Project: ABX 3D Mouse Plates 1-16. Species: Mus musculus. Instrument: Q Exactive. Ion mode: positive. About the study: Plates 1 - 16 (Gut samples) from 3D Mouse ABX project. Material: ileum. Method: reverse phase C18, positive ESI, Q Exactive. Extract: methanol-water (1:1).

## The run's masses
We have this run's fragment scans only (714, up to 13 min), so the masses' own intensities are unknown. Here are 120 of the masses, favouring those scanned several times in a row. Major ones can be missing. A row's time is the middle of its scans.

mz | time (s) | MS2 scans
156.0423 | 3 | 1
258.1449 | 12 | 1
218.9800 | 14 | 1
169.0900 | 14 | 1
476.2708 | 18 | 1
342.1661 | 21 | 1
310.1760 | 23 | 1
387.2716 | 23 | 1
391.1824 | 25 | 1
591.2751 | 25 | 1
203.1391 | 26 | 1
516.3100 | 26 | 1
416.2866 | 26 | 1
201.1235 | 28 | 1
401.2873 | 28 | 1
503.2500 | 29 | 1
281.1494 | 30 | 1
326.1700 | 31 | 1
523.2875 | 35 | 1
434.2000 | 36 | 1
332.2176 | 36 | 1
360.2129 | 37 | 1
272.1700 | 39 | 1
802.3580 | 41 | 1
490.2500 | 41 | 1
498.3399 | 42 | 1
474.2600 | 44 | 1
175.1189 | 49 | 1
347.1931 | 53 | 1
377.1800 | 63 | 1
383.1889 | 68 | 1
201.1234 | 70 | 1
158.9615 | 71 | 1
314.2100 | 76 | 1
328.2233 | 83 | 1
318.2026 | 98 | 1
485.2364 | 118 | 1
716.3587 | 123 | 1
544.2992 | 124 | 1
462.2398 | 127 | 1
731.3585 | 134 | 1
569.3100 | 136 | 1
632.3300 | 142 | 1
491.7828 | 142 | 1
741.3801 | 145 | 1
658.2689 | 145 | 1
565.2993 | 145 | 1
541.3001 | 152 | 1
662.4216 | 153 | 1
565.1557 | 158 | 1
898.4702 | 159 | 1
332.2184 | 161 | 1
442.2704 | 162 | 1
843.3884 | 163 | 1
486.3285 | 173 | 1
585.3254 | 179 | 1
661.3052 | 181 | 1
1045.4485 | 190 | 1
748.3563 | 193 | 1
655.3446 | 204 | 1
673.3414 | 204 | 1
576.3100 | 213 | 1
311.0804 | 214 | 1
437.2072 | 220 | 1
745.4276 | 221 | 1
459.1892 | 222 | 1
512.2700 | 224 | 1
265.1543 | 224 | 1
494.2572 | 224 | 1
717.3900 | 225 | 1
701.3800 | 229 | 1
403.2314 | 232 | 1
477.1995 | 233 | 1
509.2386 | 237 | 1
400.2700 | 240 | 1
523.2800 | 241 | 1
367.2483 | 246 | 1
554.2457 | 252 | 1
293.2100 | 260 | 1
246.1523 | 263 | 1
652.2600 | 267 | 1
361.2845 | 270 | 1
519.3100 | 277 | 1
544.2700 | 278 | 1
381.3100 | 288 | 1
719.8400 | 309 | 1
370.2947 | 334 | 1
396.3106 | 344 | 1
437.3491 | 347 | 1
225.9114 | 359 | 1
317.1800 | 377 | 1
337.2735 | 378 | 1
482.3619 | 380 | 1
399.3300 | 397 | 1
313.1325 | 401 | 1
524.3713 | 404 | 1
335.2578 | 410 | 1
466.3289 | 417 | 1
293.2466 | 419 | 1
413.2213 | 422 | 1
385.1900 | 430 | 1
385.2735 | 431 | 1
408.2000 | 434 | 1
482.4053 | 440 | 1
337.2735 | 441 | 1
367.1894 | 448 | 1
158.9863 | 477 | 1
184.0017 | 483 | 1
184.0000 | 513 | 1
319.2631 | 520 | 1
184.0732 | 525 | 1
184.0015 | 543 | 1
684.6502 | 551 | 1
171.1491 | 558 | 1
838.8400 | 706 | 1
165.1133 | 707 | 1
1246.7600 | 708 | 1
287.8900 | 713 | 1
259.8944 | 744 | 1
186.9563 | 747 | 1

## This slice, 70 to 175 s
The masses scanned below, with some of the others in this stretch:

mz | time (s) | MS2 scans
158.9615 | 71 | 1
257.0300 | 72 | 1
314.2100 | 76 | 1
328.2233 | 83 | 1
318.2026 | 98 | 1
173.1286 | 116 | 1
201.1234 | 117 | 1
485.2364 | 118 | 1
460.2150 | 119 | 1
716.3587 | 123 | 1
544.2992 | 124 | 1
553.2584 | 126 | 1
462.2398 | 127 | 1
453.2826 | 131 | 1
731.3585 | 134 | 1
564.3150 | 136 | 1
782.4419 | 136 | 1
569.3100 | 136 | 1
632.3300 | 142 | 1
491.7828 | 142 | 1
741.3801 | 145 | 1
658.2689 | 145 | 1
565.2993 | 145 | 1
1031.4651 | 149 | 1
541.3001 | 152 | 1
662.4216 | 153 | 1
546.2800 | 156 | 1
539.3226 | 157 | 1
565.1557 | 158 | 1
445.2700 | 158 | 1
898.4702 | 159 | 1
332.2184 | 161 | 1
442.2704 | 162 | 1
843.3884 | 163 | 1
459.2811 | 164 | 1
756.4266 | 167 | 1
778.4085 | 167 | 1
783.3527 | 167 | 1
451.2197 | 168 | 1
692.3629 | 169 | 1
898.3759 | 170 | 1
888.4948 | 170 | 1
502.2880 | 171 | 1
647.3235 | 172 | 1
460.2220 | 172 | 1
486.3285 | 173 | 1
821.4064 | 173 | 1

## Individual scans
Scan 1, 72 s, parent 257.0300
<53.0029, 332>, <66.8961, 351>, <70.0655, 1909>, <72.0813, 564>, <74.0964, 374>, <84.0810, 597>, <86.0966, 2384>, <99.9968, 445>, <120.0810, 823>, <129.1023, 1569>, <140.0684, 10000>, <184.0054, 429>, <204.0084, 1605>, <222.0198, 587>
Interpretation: Formula: undetermined. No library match.

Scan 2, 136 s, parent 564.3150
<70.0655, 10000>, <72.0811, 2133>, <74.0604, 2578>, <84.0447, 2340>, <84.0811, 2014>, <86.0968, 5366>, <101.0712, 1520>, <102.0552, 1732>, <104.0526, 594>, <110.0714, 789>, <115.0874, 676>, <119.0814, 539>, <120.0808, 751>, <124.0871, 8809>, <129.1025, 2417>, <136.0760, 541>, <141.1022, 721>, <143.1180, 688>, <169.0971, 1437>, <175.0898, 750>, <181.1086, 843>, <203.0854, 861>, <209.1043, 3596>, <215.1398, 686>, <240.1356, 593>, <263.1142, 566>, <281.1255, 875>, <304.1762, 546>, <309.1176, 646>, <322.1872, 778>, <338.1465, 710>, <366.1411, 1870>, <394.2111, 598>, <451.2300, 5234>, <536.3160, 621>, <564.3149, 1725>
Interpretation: Ion formula probably C26H42N7O7+. Another ion of the same compound would help confirm this. (p = 0.67).
Assigned peaks:
  564.3149 = C26H42N7O7+ precursor
  451.2300 = C20H31N6O6+
  366.1411 = C15H20N5O6+
  338.1465 = C14H20N5O5+
  281.1255 = C12H17N4O4+
  263.1142 = C12H15N4O3+
  215.1398 = C10H19N2O3+
  209.1043 = C9H13N4O2+
  203.0854 = C16H11+
  181.1086 = C8H13N4O+
  169.0971 = C8H13N2O2+
  143.1180 = C7H15N2O+
  141.1022 = C7H13N2O+
  136.0760 = C8H10NO+
  124.0871 = C6H10N3+
  120.0808 = C8H10N+
  119.0814 = C4H11N2O2+
  115.0874 = C5H11N2O+
  110.0714 = C5H8N3+
  102.0552 = C4H8NO2+
  101.0712 = C4H9N2O+
  86.0968 = C5H12N+
  84.0811 = C5H10N+
  84.0447 = C4H6NO+
  74.0604 = C3H8NO+
  72.0811 = C4H10N+
  70.0655 = C4H8N+

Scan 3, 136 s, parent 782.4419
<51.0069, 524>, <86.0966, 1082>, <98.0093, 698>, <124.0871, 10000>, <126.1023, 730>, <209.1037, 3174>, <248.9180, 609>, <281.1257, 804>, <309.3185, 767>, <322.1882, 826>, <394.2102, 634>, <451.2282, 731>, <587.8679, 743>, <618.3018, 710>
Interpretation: Ion formula probably C35H60N9O11+. This scan alone may not settle the call. (p = 0.76).
Assigned peaks:
  618.3018 = C31H44N3O10+
  322.1882 = C15H24N5O3+
  209.1037 = C9H13N4O2+
  126.1023 = C6H12N3+
  124.0871 = C6H10N3+
  86.0966 = C5H12N+

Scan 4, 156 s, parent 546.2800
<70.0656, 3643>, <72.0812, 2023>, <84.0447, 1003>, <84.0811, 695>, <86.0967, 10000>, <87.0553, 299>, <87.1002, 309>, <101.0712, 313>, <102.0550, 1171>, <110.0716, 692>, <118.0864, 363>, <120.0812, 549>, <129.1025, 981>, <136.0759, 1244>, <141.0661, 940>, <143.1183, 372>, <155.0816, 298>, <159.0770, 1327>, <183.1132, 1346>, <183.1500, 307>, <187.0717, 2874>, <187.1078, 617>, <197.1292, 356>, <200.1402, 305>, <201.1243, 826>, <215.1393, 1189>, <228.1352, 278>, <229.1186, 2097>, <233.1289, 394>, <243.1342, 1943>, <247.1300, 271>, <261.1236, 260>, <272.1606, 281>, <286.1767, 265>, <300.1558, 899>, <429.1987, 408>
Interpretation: C23H40N5O10+; most likely C23H39N5O10 as [M+H]+. No structure assigned. (p = 0.98).
Assigned peaks:
  429.1987 = C18H29N4O8+
  300.1558 = C13H22N3O5+
  243.1342 = C11H19N2O4+
  229.1186 = C10H17N2O4+
  215.1393 = C10H19N2O3+
  201.1243 = C9H17N2O3+
  187.1078 = C8H15N2O3+
  187.0717 = C7H11N2O4+
  183.1132 = C9H15N2O2+
  159.0770 = C6H11N2O3+
  141.0661 = C6H9N2O2+
  136.0759 = C8H10NO+
  120.0812 = C8H10N+
  110.0716 = C5H8N3+
  102.0550 = C4H8NO2+
  86.0967 = C5H12N+
  84.0811 = C5H10N+
  84.0447 = C4H6NO+
  72.0812 = C4H10N+
  70.0656 = C4H8N+

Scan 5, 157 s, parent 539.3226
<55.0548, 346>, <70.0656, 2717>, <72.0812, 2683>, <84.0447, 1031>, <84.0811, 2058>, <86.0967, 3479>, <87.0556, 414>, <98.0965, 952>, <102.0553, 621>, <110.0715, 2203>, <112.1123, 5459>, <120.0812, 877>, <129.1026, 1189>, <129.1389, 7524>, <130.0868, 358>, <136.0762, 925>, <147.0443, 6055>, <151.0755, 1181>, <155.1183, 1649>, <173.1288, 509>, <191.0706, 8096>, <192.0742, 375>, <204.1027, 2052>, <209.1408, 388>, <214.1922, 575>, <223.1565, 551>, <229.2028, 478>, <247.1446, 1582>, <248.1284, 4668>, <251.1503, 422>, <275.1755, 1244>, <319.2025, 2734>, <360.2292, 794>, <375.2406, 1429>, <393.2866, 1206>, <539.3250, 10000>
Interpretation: C30H43N4O5+; most likely C30H42N4O5 as [M+H]+. No structure assigned. (p = 0.92).
Assigned peaks:
  539.3250 = C30H43N4O5+ precursor
  393.2866 = C21H37N4O3+
  375.2406 = C20H31N4O3+
  360.2292 = C20H30N3O3+
  319.2025 = C18H27N2O3+
  275.1755 = C16H23N2O2+
  251.1503 = C12H19N4O2+
  248.1284 = C14H18NO3+
  247.1446 = C14H19N2O2+
  229.2028 = C11H25N4O+
  223.1565 = C11H19N4O+
  214.1922 = C11H24N3O+
  209.1408 = C10H17N4O+
  204.1027 = C12H14NO2+
  191.0706 = C11H11O3+
  173.1288 = C8H17N2O2+
  155.1183 = C8H15N2O+
  151.0755 = C9H11O2+
  147.0443 = C9H7O2+
  136.0762 = C8H10NO+
  130.0868 = C6H12NO2+
  129.1389 = C7H17N2+
  120.0812 = C8H10N+
  112.1123 = C7H14N+
  110.0715 = C5H8N3+
  102.0553 = C4H8NO2+
  98.0965 = C6H12N+
  87.0556 = C3H7N2O+
  86.0967 = C5H12N+
  84.0811 = C5H10N+
  84.0447 = C4H6NO+
  72.0812 = C4H10N+
  70.0656 = C4H8N+
  55.0548 = C4H7+

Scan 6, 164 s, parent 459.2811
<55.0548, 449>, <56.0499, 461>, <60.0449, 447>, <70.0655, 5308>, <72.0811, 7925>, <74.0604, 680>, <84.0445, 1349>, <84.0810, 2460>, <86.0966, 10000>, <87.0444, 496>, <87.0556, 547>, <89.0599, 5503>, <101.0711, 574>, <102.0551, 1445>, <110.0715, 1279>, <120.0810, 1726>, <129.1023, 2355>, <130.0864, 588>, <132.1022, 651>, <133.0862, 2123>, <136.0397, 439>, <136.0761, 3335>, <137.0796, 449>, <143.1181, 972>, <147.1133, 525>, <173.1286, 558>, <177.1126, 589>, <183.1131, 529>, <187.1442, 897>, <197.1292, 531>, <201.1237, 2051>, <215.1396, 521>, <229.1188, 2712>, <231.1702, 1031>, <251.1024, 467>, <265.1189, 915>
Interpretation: C21H39N4O7+; most likely C21H38N4O7 as [M+H]+. No structure assigned. (p = 0.91).
Assigned peaks:
  251.1024 = C12H15N2O4+
  231.1702 = C11H23N2O3+
  229.1188 = C10H17N2O4+
  215.1396 = C10H19N2O3+
  201.1237 = C9H17N2O3+
  197.1292 = C10H17N2O2+
  187.1442 = C9H19N2O2+
  183.1131 = C9H15N2O2+
  177.1126 = C8H17O4+
  173.1286 = C8H17N2O2+
  147.1133 = C6H15N2O2+
  143.1181 = C7H15N2O+
  136.0761 = C8H10NO+
  136.0397 = C7H6NO2+
  133.0862 = C6H13O3+
  132.1022 = C6H14NO2+
  130.0864 = C6H12NO2+
  120.0810 = C8H10N+
  110.0715 = C5H8N3+
  102.0551 = C4H8NO2+
  101.0711 = C4H9N2O+
  89.0599 = C4H9O2+
  87.0556 = C3H7N2O+
  87.0444 = C4H7O2+
  86.0966 = C5H12N+
  84.0810 = C5H10N+
  84.0445 = C4H6NO+
  74.0604 = C3H8NO+
  72.0811 = C4H10N+
  70.0655 = C4H8N+
  60.0449 = C2H6NO+
  56.0499 = C3H6N+
  55.0548 = C4H7+

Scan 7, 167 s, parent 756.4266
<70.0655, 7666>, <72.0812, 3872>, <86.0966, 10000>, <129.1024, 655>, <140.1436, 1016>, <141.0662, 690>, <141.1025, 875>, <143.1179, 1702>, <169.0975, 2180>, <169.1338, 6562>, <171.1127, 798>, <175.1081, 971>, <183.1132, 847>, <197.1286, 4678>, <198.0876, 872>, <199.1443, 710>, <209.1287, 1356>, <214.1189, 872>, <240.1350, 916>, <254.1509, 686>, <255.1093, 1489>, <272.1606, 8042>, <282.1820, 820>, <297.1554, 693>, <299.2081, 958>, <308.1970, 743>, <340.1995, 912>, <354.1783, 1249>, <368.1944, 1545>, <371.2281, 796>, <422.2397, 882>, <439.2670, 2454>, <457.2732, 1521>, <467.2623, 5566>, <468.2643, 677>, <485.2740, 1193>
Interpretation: Low-mass fragments fit 169.1338 C9H17N2O+, 169.0975 C8H13N2O2+, 143.1179 C7H15N2O+, 141.1025 C7H13N2O+, 141.0662 C6H9N2O2+, 140.1436 C9H18N+, 86.0966 C5H12N+, 72.0812 C4H10N+, 70.0655 C4H8N+. Commonly read as 86.0966 (leucine or isoleucine immonium), 70.0655 (proline immonium), though other structures fit. Formula: undetermined. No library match.

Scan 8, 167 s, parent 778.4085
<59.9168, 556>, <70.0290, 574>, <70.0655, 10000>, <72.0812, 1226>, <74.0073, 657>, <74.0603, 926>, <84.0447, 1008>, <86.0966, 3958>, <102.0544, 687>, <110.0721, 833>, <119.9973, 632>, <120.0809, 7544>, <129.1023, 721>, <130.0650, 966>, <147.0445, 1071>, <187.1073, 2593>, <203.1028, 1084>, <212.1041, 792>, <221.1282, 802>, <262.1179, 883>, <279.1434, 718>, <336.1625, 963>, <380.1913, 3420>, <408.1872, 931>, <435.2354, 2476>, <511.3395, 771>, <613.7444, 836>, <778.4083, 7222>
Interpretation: Ion formula probably C35H56N9O11+. Another ion of the same compound would help confirm this. (p = 0.51).
Assigned peaks:
  778.4083 = C35H56N9O11+ precursor
  380.1913 = C16H30NO9+
  336.1625 = C10H22N7O6+
  279.1434 = C12H23O7+
  221.1282 = C12H17N2O2+
  212.1041 = C9H14N3O3+
  203.1028 = C8H15N2O4+
  187.1073 = C8H15N2O3+
  147.0445 = C9H7O2+
  130.0650 = C9H8N+
  120.0809 = C8H10N+
  110.0721 = C5H8N3+
  102.0544 = C4H8NO2+
  86.0966 = C5H12N+
  84.0447 = C4H6NO+
  74.0603 = C3H8NO+
  72.0812 = C4H10N+
  70.0655 = C4H8N+
  70.0290 = C3H4NO+

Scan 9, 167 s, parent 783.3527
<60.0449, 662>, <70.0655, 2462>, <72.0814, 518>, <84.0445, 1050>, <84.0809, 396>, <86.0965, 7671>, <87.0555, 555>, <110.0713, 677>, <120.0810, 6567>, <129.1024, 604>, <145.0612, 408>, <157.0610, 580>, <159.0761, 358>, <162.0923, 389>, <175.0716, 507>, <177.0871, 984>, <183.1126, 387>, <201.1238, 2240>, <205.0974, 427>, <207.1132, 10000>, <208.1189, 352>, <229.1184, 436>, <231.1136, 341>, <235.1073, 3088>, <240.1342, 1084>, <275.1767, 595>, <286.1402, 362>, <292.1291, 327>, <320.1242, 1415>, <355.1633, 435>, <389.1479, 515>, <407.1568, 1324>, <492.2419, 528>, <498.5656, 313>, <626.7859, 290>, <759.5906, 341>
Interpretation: Low-mass fragments fit 157.0610 C6H9N2O3+, 120.0810 C8H10N+, 110.0713 C5H8N3+, 87.0555 C3H7N2O+, 86.0965 C5H12N+, 84.0445 C4H6NO+, 72.0814 C4H10N+, 70.0655 C4H8N+, 60.0449 C2H6NO+. Commonly read as 120.0810 (phenylalanine immonium), 86.0965 (leucine or isoleucine immonium), 70.0655 (proline immonium), though other structures fit. Formula: undetermined. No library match.

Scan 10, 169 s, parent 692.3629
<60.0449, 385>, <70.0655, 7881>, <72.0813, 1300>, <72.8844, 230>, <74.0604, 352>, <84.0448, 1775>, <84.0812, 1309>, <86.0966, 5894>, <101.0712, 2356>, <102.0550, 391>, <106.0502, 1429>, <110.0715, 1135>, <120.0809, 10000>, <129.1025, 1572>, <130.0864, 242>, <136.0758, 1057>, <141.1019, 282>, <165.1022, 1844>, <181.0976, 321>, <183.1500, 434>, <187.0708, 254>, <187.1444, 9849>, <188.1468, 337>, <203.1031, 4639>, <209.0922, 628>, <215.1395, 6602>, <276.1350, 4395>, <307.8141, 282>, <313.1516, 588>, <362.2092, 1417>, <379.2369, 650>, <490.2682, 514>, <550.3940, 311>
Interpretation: C32H50N7O10+; most likely C32H49N7O10 as [M+H]+. No structure assigned. (p = 0.80).
Possible structures for C32H49N7O10 [M+H]+ (probability):
  CC(C)CC(NC(=O)C(N)C(C)O)C(=O)NC(Cc1ccccc1)C(=O)NC(CCC(N)=O)C(=O)N1CCCC1C(=O)NC(CO)C(=O)O (in silico): 0.08
  CCC(C)C(NC(=O)C(N)C(C)O)C(=O)NC(Cc1ccccc1)C(=O)NC(CCC(N)=O)C(=O)N1CCCC1C(=O)NC(CO)C(=O)O (in silico): 0.04
  other: 0.88
Assigned peaks:
  313.1516 = C13H21N4O5+
  276.1350 = C14H18N3O3+
  215.1395 = C10H19N2O3+
  209.0922 = C10H13N2O3+
  203.1031 = C8H15N2O4+
  187.1444 = C9H19N2O2+
  183.1500 = C10H19N2O+
  165.1022 = C9H13N2O+
  136.0758 = C8H10NO+
  120.0809 = C8H10N+
  110.0715 = C5H8N3+
  106.0502 = C3H8NO3+
  101.0712 = C4H9N2O+
  86.0966 = C5H12N+
  84.0812 = C5H10N+
  84.0448 = C4H6NO+
  72.0813 = C4H10N+
  70.0655 = C4H8N+

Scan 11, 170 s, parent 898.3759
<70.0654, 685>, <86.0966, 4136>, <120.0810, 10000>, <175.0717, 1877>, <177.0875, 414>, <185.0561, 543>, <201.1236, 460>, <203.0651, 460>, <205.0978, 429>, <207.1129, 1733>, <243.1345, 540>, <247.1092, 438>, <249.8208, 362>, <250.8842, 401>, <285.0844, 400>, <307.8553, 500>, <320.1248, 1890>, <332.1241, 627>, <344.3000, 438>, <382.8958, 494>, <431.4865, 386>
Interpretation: Low-mass fragments fit 120.0810 C8H10N+, 86.0966 C5H12N+, 70.0654 C4H8N+. Commonly read as 120.0810 (phenylalanine immonium), 86.0966 (leucine or isoleucine immonium), though other structures fit. Formula: undetermined. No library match.

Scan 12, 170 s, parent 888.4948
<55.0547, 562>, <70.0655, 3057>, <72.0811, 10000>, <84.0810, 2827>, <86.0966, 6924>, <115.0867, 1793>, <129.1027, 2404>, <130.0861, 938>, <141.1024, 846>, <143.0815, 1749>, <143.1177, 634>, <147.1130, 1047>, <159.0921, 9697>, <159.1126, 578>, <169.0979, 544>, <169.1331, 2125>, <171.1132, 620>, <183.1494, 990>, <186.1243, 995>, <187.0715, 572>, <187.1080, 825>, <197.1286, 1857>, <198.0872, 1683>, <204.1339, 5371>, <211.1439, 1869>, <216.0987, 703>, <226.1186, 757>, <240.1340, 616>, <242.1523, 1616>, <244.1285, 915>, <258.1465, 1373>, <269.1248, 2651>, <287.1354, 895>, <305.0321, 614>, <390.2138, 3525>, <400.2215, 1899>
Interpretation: Ion formula probably C41H66N11O11+. (p = 0.65).
Assigned peaks:
  258.1465 = C12H16N7+
  240.1340 = C11H18N3O3+
  226.1186 = C10H16N3O3+
  211.1439 = C11H19N2O2+
  204.1339 = C8H18N3O3+
  198.0872 = C8H12N3O3+
  197.1286 = C10H17N2O2+
  187.1080 = C8H15N2O3+
  187.0715 = C7H11N2O4+
  186.1243 = C8H16N3O2+
  183.1494 = C10H19N2O+
  171.1132 = C8H15N2O2+
  169.1331 = C9H17N2O+
  169.0979 = C8H13N2O2+
  159.1126 = C7H15N2O2+
  159.0921 = C10H11N2+
  147.1130 = C6H15N2O2+
  143.1177 = C7H15N2O+
  143.0815 = C6H11N2O2+
  141.1024 = C7H13N2O+
  130.0861 = C6H12NO2+
  115.0867 = C5H11N2O+
  86.0966 = C5H12N+
  84.0810 = C5H10N+
  72.0811 = C4H10N+
  70.0655 = C4H8N+
  55.0547 = C4H7+

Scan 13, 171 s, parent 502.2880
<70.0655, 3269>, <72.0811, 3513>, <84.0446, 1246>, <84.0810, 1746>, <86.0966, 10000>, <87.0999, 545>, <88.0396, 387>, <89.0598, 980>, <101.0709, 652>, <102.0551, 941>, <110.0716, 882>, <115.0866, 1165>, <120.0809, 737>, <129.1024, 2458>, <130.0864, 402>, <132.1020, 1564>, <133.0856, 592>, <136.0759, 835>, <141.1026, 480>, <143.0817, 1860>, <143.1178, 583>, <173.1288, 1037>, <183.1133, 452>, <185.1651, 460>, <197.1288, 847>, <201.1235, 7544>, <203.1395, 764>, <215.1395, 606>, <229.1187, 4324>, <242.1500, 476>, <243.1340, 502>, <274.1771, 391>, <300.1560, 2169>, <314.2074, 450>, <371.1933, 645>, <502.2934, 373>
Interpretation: C22H40N5O8+; most likely C22H39N5O8 as [M+H]+. No structure assigned. (p = 0.79).
Assigned peaks:
  502.2934 = C22H40N5O8+ precursor
  371.1933 = C16H27N4O6+
  314.2074 = C15H28N3O4+
  300.1560 = C13H22N3O5+
  243.1340 = C11H19N2O4+
  242.1500 = C11H20N3O3+
  229.1187 = C10H17N2O4+
  215.1395 = C10H19N2O3+
  203.1395 = C9H19N2O3+
  201.1235 = C9H17N2O3+
  197.1288 = C10H17N2O2+
  185.1651 = C10H21N2O+
  183.1133 = C9H15N2O2+
  173.1288 = C8H17N2O2+
  143.1178 = C7H15N2O+
  143.0817 = C6H11N2O2+
  141.1026 = C7H13N2O+
  136.0759 = C8H10NO+
  133.0856 = C6H13O3+
  132.1020 = C6H14NO2+
  130.0864 = C6H12NO2+
  120.0809 = C8H10N+
  115.0866 = C5H11N2O+
  110.0716 = C5H8N3+
  102.0551 = C4H8NO2+
  101.0709 = C4H9N2O+
  89.0598 = C4H9O2+
  86.0966 = C5H12N+
  84.0810 = C5H10N+
  84.0446 = C4H6NO+
  72.0811 = C4H10N+
  70.0655 = C4H8N+

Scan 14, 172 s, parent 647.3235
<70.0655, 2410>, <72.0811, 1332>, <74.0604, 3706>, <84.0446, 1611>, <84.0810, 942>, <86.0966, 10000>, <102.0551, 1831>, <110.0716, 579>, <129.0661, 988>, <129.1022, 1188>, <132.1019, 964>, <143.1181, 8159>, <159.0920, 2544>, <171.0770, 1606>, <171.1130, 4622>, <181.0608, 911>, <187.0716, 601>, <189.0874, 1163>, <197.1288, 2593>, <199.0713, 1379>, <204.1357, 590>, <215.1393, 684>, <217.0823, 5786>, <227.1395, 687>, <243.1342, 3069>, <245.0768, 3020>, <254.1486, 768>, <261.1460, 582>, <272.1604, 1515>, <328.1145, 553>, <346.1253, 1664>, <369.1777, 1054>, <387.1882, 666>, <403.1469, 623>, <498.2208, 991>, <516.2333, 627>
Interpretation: Ion formula probably C27H47N6O12+. (p = 0.65).
Assigned peaks:
  498.2208 = C21H32N5O9+
  403.1469 = C15H23N4O9+
  346.1253 = C13H20N3O8+
  328.1145 = C13H18N3O7+
  272.1604 = C12H22N3O4+
  245.0768 = C9H13N2O6+
  243.1342 = C11H19N2O4+
  227.1395 = C11H19N2O3+
  217.0823 = C8H13N2O5+
  215.1393 = C10H19N2O3+
  199.0713 = C8H11N2O4+
  197.1288 = C10H17N2O2+
  189.0874 = C7H13N2O4+
  187.0716 = C7H11N2O4+
  181.0608 = C8H9N2O3+
  171.1130 = C8H15N2O2+
  171.0770 = C7H11N2O3+
  159.0920 = C10H11N2+
  143.1181 = C7H15N2O+
  132.1019 = C6H14NO2+
  129.0661 = C5H9N2O2+
  110.0716 = C5H8N3+
  102.0551 = C4H8NO2+
  86.0966 = C5H12N+
  84.0810 = C5H10N+
  84.0446 = C4H6NO+
  74.0604 = C3H8NO+
  72.0811 = C4H10N+
  70.0655 = C4H8N+

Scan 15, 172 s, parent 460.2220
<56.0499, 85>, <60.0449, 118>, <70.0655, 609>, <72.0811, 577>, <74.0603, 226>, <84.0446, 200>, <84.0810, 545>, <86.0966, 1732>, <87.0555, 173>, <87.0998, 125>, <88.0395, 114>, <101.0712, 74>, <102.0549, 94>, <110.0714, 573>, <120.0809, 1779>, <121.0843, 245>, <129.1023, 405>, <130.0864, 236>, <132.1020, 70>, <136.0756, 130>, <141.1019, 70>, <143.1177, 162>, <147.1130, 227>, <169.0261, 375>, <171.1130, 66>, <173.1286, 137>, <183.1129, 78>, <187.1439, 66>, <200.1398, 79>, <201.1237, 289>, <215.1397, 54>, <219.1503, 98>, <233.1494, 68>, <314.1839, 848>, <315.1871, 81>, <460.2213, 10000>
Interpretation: C25H31N3NaO4+; most likely C25H31N3O4 as [M+Na]+. No structure assigned. (p = 0.74).
Possible structures for C25H31N3O4 [M+Na]+ (probability):
  Dicoumaroyl Spermidine, O=C(C=Cc1ccc(O)cc1)NCCCCNCCCNC(=O)C=Cc1ccc(O)cc1: 0.14
  O=C1CC(c2ccc(O)cc2)NCCCN(C(=O)C=Cc2ccc(O)cc2)CCCCN1: 0.13
  Lunarine, O=C1CCC23C=CC(=O)NCCCCNCCCNC(=O)C=Cc4ccc(c2c4)OC3C1: 0.08
  other: 0.65
Assigned peaks:
  460.2213 = C25H31N3NaO4+ precursor
  314.1839 = C16H25N3NaO2+
  219.1503 = C13H19N2O+
  201.1237 = C9H17N2O3+
  200.1398 = C9H18N3O2+
  183.1129 = C9H15N2O2+
  173.1286 = C8H17N2O2+
  169.0261 = C9H6NaO2+
  147.1130 = C6H15N2O2+
  143.1177 = C7H15N2O+
  136.0756 = C8H10NO+
  130.0864 = C6H12NO2+
  120.0809 = C8H10N+
  110.0714 = C5H8N3+
  102.0549 = C4H8NO2+
  101.0712 = C4H9N2O+
  88.0395 = C3H6NO2+
  87.0555 = C3H7N2O+
  86.0966 = C5H12N+
  84.0810 = C5H10N+
  84.0446 = C4H6NO+
  74.0603 = C3H8NO+
  72.0811 = C4H10N+
  70.0655 = C4H8N+
  60.0449 = C2H6NO+
  56.0499 = C3H6N+

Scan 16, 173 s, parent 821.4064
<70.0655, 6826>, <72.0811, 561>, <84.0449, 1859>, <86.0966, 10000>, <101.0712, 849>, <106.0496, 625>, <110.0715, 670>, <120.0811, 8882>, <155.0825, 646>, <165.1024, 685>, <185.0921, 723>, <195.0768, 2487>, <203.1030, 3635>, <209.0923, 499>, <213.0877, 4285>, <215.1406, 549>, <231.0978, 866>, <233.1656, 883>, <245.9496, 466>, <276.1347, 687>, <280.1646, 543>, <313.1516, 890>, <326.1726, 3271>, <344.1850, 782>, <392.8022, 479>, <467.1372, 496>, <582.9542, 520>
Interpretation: C37H57N8O13+; most likely C37H56N8O13 as [M+H]+. No structure assigned. (p = 0.82). Class: Polypeptides.
Possible structures for C37H56N8O13 [M+H]+ (probability):
  CC(C)CC(NC(=O)C(NC(=O)C(N)CCC(=O)O)C(C)O)C(=O)NC(Cc1ccccc1)C(=O)NC(CCC(N)=O)C(=O)N1CCCC1C(=O)NC(CO)C(=O)O (in silico): 0.10
  other: 0.90
Assigned peaks:
  467.1372 = C14H23N6O12+
  276.1347 = C14H18N3O3+
  233.1656 = C14H21N2O+
  231.0978 = C9H15N2O5+
  209.0923 = C10H13N2O3+
  203.1030 = C8H15N2O4+
  195.0768 = C9H11N2O3+
  185.0921 = C8H13N2O3+
  165.1024 = C9H13N2O+
  155.0825 = C7H11N2O2+
  120.0811 = C8H10N+
  110.0715 = C5H8N3+
  106.0496 = C3H8NO3+
  101.0712 = C4H9N2O+
  86.0966 = C5H12N+
  84.0449 = C4H6NO+
  72.0811 = C4H10N+
  70.0655 = C4H8N+

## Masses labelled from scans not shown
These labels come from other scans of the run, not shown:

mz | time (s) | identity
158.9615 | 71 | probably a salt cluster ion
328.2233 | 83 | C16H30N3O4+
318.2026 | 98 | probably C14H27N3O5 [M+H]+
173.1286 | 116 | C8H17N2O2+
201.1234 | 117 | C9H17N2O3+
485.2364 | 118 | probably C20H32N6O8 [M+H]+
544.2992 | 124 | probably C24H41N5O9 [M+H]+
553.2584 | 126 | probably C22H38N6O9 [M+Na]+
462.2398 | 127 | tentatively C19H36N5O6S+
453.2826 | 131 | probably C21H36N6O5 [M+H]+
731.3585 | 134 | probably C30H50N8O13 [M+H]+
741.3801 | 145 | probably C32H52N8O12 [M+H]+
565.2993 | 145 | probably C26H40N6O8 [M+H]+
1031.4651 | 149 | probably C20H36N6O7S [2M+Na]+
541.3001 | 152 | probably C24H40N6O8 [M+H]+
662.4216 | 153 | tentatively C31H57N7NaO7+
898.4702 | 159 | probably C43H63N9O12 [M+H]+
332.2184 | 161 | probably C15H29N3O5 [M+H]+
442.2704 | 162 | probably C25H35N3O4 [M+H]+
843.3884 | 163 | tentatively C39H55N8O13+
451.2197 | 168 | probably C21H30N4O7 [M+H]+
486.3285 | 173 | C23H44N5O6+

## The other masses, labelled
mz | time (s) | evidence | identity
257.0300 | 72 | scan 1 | unassigned
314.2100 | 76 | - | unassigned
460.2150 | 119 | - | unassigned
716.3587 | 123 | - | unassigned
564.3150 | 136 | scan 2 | tentatively C26H42N7O7+
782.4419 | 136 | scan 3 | tentatively C35H60N9O11+
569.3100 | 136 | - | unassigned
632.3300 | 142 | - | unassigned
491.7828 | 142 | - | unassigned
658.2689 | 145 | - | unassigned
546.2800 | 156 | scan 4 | probably C23H39N5O10 [M+H]+
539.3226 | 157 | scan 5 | probably C30H42N4O5 [M+H]+
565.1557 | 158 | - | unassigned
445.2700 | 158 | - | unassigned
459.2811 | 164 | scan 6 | probably C21H38N4O7 [M+H]+
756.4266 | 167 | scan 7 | unassigned
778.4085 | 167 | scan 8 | tentatively C35H56N9O11+
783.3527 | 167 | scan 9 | unassigned
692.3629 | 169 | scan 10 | probably C32H49N7O10 [M+H]+
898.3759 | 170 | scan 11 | unassigned
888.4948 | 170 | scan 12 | tentatively C41H66N11O11+
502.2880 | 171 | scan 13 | probably C22H39N5O8 [M+H]+
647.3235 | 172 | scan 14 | tentatively C27H47N6O12+
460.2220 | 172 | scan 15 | probably C25H31N3O4 [M+Na]+
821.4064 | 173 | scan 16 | probably C37H56N8O13 [M+H]+